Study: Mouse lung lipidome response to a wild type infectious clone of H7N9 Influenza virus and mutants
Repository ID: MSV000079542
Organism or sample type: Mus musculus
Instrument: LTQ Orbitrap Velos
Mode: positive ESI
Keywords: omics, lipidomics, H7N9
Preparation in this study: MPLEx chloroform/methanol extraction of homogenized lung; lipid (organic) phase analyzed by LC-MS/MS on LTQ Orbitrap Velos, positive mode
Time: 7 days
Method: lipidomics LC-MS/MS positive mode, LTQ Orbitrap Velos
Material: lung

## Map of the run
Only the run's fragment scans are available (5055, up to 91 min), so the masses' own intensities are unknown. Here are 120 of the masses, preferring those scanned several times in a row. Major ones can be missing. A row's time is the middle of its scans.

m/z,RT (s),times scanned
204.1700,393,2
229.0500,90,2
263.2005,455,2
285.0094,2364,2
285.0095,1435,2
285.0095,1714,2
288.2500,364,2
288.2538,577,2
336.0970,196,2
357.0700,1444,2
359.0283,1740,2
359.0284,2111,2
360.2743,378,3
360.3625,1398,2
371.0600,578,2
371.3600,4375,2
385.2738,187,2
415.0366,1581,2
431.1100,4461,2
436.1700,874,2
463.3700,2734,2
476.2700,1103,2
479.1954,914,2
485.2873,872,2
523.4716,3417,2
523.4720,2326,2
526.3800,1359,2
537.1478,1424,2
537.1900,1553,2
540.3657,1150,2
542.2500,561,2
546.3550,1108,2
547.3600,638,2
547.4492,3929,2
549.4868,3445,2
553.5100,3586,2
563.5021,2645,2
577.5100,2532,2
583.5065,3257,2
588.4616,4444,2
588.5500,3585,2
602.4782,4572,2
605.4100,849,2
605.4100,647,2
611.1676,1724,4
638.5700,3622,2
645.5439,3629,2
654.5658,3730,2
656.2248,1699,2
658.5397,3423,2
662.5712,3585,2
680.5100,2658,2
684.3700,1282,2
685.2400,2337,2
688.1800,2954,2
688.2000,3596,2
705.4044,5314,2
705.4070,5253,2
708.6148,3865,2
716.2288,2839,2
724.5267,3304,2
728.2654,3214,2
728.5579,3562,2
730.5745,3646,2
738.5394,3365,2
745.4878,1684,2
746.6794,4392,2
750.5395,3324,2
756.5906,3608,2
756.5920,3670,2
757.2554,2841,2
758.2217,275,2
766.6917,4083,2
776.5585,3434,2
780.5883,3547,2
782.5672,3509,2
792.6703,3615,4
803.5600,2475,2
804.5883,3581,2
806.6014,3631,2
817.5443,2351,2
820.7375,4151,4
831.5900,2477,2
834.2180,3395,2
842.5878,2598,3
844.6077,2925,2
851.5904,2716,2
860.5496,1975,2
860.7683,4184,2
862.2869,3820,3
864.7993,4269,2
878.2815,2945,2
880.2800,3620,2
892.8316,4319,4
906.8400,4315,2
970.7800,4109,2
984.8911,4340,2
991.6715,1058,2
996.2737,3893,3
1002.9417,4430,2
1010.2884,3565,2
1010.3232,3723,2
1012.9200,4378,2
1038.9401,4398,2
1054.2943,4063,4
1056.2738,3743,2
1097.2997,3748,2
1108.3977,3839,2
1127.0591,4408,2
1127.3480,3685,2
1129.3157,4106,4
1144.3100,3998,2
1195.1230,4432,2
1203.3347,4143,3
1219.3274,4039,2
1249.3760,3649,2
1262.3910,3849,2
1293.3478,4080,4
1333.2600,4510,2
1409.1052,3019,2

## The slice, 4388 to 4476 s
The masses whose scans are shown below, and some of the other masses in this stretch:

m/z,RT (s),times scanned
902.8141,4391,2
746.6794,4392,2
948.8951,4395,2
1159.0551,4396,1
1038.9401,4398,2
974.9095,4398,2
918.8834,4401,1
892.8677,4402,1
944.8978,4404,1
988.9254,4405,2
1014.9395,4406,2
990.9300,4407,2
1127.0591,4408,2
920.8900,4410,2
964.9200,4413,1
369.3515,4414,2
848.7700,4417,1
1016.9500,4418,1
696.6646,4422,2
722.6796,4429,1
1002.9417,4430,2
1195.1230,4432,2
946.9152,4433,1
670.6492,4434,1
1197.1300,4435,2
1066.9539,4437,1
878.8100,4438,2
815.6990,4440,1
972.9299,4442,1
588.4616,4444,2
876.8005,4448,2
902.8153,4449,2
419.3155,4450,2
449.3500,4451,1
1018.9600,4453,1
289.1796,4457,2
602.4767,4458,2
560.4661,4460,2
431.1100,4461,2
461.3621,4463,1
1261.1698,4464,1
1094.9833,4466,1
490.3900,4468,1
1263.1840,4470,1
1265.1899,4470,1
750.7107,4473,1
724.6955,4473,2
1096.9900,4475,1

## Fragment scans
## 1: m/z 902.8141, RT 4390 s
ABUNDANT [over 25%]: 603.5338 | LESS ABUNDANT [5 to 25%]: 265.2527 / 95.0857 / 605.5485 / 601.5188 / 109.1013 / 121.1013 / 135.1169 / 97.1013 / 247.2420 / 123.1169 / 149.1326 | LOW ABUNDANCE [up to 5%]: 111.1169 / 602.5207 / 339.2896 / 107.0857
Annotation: Lipid: TG 54:3 (C57H104O6, [M+NH4]+).
Fragment ions:
- m/z 95.0857 C7H11+
- m/z 97.1013 C7H13+
- m/z 109.1013 C8H13+
- m/z 111.1169 C8H15+
- m/z 121.1013 C9H13+
- m/z 123.1169 C9H15+
- m/z 135.1169 C10H15+
- m/z 149.1326 C11H17+
- m/z 247.2420 C18H31+
- m/z 265.2527 C18H33O+
- m/z 339.2896 C21H39O3+
- m/z 601.5188 C39H69O4+
- m/z 603.5338 C39H71O4+
- m/z 605.5485 C39H73O4+

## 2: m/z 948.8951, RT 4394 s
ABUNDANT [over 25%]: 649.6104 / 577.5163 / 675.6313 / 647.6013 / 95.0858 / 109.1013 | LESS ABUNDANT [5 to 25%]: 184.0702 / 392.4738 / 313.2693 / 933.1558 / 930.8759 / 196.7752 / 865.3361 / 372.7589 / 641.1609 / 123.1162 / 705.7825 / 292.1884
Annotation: [M+NH4]+ of TG 57:1, C60H114O6 (rule-based lipid annotation).
Fragment ions:
- m/z 95.0858 C7H11+
- m/z 109.1013 C8H13+
- m/z 123.1162 C9H15+
- m/z 649.6104 C42H81O4+
- m/z 675.6313 C44H83O4+
- m/z 705.7825 C49H101O+

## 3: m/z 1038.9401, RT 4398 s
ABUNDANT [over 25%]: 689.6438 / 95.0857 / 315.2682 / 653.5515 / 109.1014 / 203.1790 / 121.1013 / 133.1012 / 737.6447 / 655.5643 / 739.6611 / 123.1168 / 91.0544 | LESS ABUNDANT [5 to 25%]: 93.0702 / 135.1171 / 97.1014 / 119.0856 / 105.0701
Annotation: C67H124NO6+; most likely C67H120O6 as [M+NH4]+. No structure assigned. (p = 0.98). Class: Glycerolipids.
Fragment ions:
- m/z 91.0544 C7H7+
- m/z 93.0702 C7H9+
- m/z 95.0857 C7H11+
- m/z 97.1014 C7H13+
- m/z 105.0701 C8H9+
- m/z 109.1014 C8H13+
- m/z 119.0856 C9H11+
- m/z 121.1013 C9H13+
- m/z 123.1168 C9H15+
- m/z 133.1012 C10H13+
- m/z 135.1171 C10H15+
- m/z 203.1790 C15H23+
- m/z 315.2682 C22H35O+
- m/z 653.5515 C43H73O4+
- m/z 655.5643 C43H75O4+
- m/z 689.6438 C45H85O4+
- m/z 737.6447 C49H85O4+
- m/z 739.6611 C49H87O4+

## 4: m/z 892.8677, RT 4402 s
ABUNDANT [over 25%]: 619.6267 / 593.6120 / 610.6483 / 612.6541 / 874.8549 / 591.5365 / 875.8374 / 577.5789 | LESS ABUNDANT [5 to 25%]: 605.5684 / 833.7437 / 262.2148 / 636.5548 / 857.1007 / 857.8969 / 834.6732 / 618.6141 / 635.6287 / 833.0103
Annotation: Ion formula C57H114NO5+; adduct and structure open. (p = 0.90).
Fragment ions:
- m/z 610.6483 C40H84NO2+
- m/z 874.8549 C57H112NO4+ loss of H2O

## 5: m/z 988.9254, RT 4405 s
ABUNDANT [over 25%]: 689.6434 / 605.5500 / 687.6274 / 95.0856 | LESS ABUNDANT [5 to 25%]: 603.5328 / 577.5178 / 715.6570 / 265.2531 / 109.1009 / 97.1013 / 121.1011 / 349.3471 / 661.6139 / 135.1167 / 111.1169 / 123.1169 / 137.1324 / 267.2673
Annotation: [M+NH4]+ of TG 60:2, C63H118O6 (rule-based lipid annotation). Sum composition; the individual chains are not resolved.
Fragment ions:
- m/z 95.0856 C7H11+
- m/z 97.1013 C7H13+
- m/z 109.1009 C8H13+
- m/z 111.1169 C8H15+
- m/z 121.1011 C9H13+
- m/z 123.1169 C9H15+
- m/z 135.1167 C10H15+
- m/z 137.1324 C10H17+
- m/z 265.2531 C18H33O+
- m/z 267.2673 C18H35O+
- m/z 349.3471 C24H45O+
- m/z 577.5178 C37H69O4+
- m/z 603.5328 C39H71O4+
- m/z 605.5500 C39H73O4+
- m/z 661.6139 C43H81O4+
- m/z 687.6274 C45H83O4+
- m/z 689.6434 C45H85O4+
- m/z 715.6570 C47H87O4+

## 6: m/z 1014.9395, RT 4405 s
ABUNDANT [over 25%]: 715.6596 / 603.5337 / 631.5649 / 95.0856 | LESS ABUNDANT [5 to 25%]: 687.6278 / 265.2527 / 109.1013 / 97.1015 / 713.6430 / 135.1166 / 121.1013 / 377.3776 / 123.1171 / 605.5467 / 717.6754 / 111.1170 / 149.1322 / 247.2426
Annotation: Level 3: TG 62:3 | C65H120O6 | [M+NH4]+. Sum composition; the individual chains are not resolved.
Fragment ions:
- m/z 95.0856 C7H11+
- m/z 97.1015 C7H13+
- m/z 109.1013 C8H13+
- m/z 111.1170 C8H15+
- m/z 121.1013 C9H13+
- m/z 123.1171 C9H15+
- m/z 135.1166 C10H15+
- m/z 149.1322 C11H17+
- m/z 247.2426 C18H31+
- m/z 265.2527 C18H33O+
- m/z 377.3776 C26H49O+
- m/z 603.5337 C39H71O4+
- m/z 631.5649 C41H75O4+
- m/z 687.6278 C45H83O4+
- m/z 713.6430 C47H85O4+
- m/z 715.6596 C47H87O4+
- m/z 717.6754 C47H89O4+

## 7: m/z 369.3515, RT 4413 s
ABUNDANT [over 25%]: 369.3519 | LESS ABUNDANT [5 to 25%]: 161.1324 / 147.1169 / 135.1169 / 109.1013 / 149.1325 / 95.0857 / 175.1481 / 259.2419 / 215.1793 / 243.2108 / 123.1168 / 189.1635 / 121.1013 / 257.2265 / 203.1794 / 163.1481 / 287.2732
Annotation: Ion formula C27H45+; adduct and structure open. (p = 1.00).
Fragment ions:
- m/z 95.0857 C7H11+
- m/z 109.1013 C8H13+
- m/z 121.1013 C9H13+
- m/z 123.1168 C9H15+
- m/z 135.1169 C10H15+
- m/z 147.1169 C11H15+
- m/z 149.1325 C11H17+
- m/z 161.1324 C12H17+
- m/z 163.1481 C12H19+
- m/z 175.1481 C13H19+
- m/z 189.1635 C14H21+
- m/z 203.1794 C15H23+
- m/z 215.1793 C16H23+
- m/z 243.2108 C18H27+
- m/z 257.2265 C19H29+
- m/z 259.2419 C19H31+
- m/z 287.2732 C21H35+ loss of C6H10
- m/z 369.3519 C27H45+ (precursor)

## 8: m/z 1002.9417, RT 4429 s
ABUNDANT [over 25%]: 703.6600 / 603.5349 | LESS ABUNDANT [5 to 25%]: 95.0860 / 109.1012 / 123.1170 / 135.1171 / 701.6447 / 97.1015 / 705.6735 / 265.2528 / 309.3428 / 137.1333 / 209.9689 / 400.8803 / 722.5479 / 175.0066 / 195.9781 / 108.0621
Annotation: [M+NH4]+ of TG 61:2, C64H120O6 (rule-based lipid annotation). Only the total of carbons and double bonds is known.
Fragment ions:
- m/z 95.0860 C7H11+
- m/z 97.1015 C7H13+
- m/z 109.1012 C8H13+
- m/z 123.1170 C9H15+
- m/z 135.1171 C10H15+
- m/z 137.1333 C10H17+
- m/z 265.2528 C18H33O+
- m/z 603.5349 C39H71O4+
- m/z 701.6447 C46H85O4+
- m/z 703.6600 C46H87O4+
- m/z 705.6735 C46H89O4+

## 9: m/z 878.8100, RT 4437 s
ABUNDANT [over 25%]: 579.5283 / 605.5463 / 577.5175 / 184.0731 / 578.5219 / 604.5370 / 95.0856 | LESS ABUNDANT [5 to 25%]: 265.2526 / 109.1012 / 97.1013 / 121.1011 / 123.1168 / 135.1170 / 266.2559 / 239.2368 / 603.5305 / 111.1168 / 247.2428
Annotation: Fragments with one fitting formula: 135.1170 C10H15+, 123.1168 C9H15+, 121.1011 C9H13+, 111.1168 C8H15+, 109.1012 C8H13+, 97.1013 C7H13+, 95.0856 C7H11+. No formula scored well. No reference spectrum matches.

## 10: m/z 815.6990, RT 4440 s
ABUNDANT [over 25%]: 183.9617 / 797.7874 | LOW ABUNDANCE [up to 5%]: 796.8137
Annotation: Tentative composition C47H96N2O6P+. This scan alone may not settle the call. Some main peaks are unassigned, so the spectrum may be mixed.

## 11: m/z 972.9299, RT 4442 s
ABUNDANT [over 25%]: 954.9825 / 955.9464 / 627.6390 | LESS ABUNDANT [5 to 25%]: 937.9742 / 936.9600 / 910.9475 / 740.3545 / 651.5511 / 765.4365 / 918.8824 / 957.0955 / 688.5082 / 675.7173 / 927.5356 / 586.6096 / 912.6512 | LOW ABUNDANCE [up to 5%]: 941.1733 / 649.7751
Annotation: Tentative composition C63H122NO5+. This scan alone may not settle the call.

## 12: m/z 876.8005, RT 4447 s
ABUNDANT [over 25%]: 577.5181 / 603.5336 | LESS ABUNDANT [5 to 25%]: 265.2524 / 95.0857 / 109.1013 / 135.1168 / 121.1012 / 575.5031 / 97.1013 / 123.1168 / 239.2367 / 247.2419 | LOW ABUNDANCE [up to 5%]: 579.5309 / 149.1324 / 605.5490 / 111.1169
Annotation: Level 3: TG 52:2 | C55H102O6 | [M+NH4]+.
Fragment ions:
- m/z 95.0857 C7H11+
- m/z 97.1013 C7H13+
- m/z 109.1013 C8H13+
- m/z 111.1169 C8H15+
- m/z 121.1012 C9H13+
- m/z 123.1168 C9H15+
- m/z 135.1168 C10H15+
- m/z 149.1324 C11H17+
- m/z 239.2367 C16H31O+
- m/z 247.2419 C18H31+
- m/z 265.2524 C18H33O+
- m/z 575.5031 C37H67O4+
- m/z 577.5181 C37H69O4+
- m/z 603.5336 C39H71O4+
- m/z 605.5490 C39H73O4+

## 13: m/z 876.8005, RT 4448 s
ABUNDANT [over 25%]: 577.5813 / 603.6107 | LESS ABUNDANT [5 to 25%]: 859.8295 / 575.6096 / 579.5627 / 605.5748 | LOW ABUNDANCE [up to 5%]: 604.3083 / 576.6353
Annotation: Ion formula C55H106NO6+; adduct and structure open. This scan alone may not settle the call. (p = 0.98).
Fragment ions:
- m/z 603.6107 C41H79O2+

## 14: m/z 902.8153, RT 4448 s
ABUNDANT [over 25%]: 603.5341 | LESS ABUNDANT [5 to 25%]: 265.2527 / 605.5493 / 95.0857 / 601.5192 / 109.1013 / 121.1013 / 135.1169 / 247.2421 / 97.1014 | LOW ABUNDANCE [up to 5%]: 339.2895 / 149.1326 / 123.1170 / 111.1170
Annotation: [M+NH4]+ of TG 54:3, C57H104O6 (rule-based lipid annotation).
Fragment ions:
- m/z 95.0857 C7H11+
- m/z 97.1014 C7H13+
- m/z 109.1013 C8H13+
- m/z 121.1013 C9H13+
- m/z 123.1170 C9H15+
- m/z 135.1169 C10H15+
- m/z 149.1326 C11H17+
- m/z 247.2421 C18H31+
- m/z 265.2527 C18H33O+
- m/z 339.2895 C21H39O3+
- m/z 601.5192 C39H69O4+
- m/z 603.5341 C39H71O4+
- m/z 605.5493 C39H73O4+

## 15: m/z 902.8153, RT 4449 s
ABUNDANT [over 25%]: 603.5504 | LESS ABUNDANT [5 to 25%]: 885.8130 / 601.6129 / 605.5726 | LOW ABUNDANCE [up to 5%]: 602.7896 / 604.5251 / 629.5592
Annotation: Tentative composition C57H108NO6+. This scan alone may not settle the call.

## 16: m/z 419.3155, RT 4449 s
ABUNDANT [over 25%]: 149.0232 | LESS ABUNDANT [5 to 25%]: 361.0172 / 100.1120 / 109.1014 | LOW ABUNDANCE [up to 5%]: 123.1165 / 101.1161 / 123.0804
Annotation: C26H43O4+; most likely C26H42O4 as [M+H]+. No structure assigned. (p = 0.97).
Fragment ions:
- m/z 109.1014 C8H13+
- m/z 123.1165 C9H15+
- m/z 149.0232 C8H5O3+

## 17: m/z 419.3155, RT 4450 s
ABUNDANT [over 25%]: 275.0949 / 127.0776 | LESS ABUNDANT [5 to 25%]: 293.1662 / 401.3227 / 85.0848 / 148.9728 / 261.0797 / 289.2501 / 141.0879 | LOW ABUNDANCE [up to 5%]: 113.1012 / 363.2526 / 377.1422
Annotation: Ion formula C26H43O4+; adduct and structure open. This scan alone may not settle the call. Some main peaks are unassigned, so the spectrum may be mixed.

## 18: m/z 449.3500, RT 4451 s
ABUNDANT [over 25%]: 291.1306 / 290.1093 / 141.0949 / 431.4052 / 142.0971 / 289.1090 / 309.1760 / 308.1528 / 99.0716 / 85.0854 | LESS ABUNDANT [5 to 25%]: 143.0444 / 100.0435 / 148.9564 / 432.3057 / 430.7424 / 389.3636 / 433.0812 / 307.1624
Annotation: Fragments with one fitting formula: 143.0444 C5H7N2O3+, 142.0971 C6H12N3O+. No formula scored well. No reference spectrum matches.

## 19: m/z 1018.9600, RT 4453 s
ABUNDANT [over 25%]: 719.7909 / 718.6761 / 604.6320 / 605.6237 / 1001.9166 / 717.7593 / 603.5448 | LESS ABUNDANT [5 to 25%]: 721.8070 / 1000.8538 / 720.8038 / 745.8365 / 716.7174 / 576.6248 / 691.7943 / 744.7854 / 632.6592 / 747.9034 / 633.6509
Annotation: Tentative composition C65H126NO6+. The selected precursor is its M+2 isotope peak.

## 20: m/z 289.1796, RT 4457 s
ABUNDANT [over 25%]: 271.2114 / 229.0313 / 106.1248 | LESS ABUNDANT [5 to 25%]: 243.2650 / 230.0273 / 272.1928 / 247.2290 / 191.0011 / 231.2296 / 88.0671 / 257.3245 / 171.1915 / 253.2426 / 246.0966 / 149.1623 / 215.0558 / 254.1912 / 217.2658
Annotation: Tentative composition C18H25O3+. This scan alone may not settle the call. Some main peaks are unassigned, so the spectrum may be mixed.

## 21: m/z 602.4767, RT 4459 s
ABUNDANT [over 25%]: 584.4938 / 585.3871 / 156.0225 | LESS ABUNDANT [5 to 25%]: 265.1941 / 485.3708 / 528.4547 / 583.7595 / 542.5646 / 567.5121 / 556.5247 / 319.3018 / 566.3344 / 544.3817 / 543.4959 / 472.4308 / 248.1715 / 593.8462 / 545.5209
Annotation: Tentative composition C37H64NO5+. This scan alone may not settle the call.

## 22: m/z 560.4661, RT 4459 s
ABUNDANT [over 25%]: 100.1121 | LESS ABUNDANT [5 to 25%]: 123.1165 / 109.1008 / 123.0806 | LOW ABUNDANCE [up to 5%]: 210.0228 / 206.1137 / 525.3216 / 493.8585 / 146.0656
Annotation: Ion formula C35H62NO4+; adduct and structure open. (p = 0.94).
Fragment ions:
- m/z 100.1121 C6H14N+
- m/z 109.1008 C8H13+
- m/z 123.0806 C8H11O+
- m/z 123.1165 C9H15+

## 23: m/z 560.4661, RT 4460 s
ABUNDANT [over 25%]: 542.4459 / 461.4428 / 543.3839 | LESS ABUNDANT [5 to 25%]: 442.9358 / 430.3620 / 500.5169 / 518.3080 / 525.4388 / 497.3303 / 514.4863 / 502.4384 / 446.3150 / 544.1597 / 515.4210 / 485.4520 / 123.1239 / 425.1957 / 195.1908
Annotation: Ion formula C35H62NO4+; adduct and structure open. This scan alone may not settle the call.

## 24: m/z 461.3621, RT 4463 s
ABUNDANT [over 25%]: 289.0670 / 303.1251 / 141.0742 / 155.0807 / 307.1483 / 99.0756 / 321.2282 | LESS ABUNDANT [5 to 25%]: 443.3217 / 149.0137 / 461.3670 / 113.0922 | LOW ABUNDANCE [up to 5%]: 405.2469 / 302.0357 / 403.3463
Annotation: Ion formula C29H49O4+; adduct and structure open. This scan alone may not settle the call. Some main peaks are unassigned, so the spectrum may be mixed.

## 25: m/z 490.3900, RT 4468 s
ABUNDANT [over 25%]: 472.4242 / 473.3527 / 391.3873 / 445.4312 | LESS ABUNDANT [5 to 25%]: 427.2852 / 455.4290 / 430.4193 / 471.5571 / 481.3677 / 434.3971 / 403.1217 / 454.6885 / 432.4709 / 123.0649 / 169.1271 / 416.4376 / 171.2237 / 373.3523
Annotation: Tentative composition C30H52NO4+. This scan alone may not settle the call. Some main peaks are unassigned, so the spectrum may be mixed.

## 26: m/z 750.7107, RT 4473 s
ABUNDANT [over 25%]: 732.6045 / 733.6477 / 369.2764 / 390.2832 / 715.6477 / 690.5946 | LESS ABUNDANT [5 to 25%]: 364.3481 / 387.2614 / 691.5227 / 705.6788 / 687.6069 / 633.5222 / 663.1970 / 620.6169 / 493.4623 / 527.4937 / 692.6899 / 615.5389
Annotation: Tentative composition C51H92NO2+. Some main peaks are unassigned, so the spectrum may be mixed.

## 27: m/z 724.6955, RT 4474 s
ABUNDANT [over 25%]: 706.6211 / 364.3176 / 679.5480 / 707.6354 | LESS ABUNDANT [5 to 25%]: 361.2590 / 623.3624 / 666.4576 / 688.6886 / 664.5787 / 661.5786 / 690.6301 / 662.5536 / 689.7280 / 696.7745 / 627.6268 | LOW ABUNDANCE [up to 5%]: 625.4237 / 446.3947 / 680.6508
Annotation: Tentative composition C49H90NO2+. This scan alone may not settle the call.

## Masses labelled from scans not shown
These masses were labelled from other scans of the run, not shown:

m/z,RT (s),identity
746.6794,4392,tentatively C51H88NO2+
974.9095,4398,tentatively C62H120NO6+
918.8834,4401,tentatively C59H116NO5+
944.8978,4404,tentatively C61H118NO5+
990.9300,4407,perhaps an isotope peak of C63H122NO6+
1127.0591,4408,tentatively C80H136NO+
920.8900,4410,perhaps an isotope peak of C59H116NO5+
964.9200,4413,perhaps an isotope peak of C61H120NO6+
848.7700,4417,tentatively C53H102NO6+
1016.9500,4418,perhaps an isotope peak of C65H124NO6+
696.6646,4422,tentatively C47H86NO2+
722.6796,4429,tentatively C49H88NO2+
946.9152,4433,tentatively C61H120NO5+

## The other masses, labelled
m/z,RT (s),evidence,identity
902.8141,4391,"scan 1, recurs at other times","TG 54:3, C57H104O6 [M+NH4]+ (perhaps background, or a peak's tail)"
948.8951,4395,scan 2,"TG 57:1, C60H114O6 [M+NH4]+"
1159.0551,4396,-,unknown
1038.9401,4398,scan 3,probably C67H120O6 [M+NH4]+
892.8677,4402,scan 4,C57H114NO5+
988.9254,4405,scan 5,"TG 60:2, C63H118O6 [M+NH4]+"
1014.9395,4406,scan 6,"TG 62:3, C65H120O6 [M+NH4]+"
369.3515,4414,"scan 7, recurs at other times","C27H45+ (perhaps background, or a peak's tail)"
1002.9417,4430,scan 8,"TG 61:2, C64H120O6 [M+NH4]+"
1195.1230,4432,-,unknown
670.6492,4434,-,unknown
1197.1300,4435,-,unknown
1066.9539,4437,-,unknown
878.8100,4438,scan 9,unknown
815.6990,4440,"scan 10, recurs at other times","tentatively C47H96N2O6P+ (the spectrum may be mixed) (perhaps background, or a peak's tail)"
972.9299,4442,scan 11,tentatively C63H122NO5+
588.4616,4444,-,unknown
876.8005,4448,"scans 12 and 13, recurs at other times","TG 52:2, C55H102O6 [M+NH4]+ (perhaps background, or a peak's tail)"
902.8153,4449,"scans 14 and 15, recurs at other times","TG 54:3, C57H104O6 [M+NH4]+ (perhaps background, or a peak's tail)"
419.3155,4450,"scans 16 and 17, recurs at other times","probably C26H42O4 [M+H]+ (perhaps background, or a peak's tail)"
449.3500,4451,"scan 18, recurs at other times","unknown (perhaps background, or a peak's tail)"
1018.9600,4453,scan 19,perhaps an isotope peak of C65H126NO6+
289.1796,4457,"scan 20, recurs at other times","tentatively C18H25O3+ (the spectrum may be mixed) (perhaps background, or a peak's tail)"
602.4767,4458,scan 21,tentatively C37H64NO5+
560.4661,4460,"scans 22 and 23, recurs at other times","C35H62NO4+ (perhaps background, or a peak's tail)"
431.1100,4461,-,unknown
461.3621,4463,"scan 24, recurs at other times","probably C29H49O4+ (the spectrum may be mixed) (perhaps background, or a peak's tail)"
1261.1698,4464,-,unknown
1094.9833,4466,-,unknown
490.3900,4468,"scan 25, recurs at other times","tentatively C30H52NO4+ (the spectrum may be mixed) (perhaps background, or a peak's tail)"
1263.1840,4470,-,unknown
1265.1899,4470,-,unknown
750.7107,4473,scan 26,tentatively C51H92NO2+ (the spectrum may be mixed)
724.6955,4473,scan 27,tentatively C49H90NO2+
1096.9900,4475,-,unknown